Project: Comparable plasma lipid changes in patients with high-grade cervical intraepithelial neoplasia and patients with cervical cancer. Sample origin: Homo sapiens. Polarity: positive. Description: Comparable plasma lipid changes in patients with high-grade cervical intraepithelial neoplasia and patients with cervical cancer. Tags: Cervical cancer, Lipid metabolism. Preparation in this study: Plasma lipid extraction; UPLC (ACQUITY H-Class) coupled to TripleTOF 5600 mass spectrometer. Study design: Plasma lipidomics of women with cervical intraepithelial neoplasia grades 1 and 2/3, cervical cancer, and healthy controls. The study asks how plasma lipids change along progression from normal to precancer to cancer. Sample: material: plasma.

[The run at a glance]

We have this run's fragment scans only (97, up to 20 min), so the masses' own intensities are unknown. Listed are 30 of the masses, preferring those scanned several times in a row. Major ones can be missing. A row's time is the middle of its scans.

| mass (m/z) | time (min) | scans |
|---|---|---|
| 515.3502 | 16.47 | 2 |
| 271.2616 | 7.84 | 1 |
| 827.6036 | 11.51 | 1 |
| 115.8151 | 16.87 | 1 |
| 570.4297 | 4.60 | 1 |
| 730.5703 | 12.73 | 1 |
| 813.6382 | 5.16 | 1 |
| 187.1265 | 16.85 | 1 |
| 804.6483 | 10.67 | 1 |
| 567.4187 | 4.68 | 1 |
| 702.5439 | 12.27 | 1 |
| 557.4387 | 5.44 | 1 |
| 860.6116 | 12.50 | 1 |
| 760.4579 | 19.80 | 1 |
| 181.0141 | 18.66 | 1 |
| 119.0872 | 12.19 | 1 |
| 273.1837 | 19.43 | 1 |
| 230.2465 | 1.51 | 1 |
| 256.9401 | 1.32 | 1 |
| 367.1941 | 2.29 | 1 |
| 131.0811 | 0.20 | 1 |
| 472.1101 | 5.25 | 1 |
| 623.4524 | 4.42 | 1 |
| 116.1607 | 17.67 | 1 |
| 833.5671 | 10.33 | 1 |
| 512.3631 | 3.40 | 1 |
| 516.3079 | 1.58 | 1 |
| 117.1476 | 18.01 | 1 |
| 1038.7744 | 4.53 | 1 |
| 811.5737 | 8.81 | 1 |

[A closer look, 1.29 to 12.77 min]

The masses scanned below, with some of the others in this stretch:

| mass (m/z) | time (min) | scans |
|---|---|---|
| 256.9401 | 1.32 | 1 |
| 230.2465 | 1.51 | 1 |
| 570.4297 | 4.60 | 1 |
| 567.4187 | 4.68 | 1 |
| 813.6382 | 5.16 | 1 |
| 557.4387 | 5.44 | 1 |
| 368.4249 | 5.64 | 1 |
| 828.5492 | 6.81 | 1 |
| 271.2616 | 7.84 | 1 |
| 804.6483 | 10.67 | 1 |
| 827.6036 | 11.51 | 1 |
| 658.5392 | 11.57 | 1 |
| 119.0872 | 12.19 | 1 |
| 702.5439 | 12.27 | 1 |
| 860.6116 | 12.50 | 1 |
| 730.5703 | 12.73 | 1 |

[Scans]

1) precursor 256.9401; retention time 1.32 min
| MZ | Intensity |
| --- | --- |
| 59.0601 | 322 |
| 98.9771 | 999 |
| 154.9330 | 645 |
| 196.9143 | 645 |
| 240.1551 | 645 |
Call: Reads as inorganic or metal-containing ion. (p = 0.65)

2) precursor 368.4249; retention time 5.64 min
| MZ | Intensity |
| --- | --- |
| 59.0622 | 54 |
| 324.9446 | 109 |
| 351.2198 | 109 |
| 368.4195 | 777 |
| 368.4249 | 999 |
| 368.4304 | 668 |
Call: Best ion formula, uncertain: C25H54N+.

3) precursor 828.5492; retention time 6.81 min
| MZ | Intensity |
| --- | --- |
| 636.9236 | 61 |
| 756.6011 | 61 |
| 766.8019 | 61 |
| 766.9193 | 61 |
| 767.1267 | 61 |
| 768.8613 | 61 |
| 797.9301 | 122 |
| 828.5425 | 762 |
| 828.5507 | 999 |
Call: Best ion formula, uncertain: C48H79NO8P+. This scan alone may not settle the call.

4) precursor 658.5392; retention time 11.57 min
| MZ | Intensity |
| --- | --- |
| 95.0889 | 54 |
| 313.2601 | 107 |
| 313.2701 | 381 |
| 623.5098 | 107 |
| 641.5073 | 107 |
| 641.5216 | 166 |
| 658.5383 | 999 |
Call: The ion is C41H72NO5+.

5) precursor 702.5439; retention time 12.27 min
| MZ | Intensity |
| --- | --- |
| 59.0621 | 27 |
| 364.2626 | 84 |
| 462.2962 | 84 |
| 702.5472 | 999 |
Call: Best ion formula, uncertain: C39H77NO7P+. (p = 0.64).
Annotated peaks:
- 462.2962 = C23H45NO6P+
- 702.5472 = precursor

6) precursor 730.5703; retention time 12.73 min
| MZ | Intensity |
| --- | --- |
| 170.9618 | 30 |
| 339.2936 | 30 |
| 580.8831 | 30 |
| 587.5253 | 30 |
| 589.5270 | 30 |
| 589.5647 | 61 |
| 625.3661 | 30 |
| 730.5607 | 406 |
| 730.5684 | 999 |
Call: Best ion formula, uncertain: C41H81NO7P+.

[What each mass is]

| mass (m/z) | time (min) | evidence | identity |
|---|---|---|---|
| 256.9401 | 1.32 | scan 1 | probably an inorganic or metal-containing ion |
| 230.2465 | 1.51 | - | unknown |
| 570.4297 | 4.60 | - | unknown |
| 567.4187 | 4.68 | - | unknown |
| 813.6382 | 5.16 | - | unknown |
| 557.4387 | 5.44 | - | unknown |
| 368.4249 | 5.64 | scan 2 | tentatively C25H54N+ |
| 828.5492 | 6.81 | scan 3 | tentatively C48H79NO8P+ |
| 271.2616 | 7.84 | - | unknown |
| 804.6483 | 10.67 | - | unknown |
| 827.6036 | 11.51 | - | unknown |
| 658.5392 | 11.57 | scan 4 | probably C41H72NO5+ |
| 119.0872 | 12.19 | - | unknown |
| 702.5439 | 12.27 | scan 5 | tentatively C39H77NO7P+ |
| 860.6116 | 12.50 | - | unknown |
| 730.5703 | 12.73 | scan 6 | tentatively C41H81NO7P+ |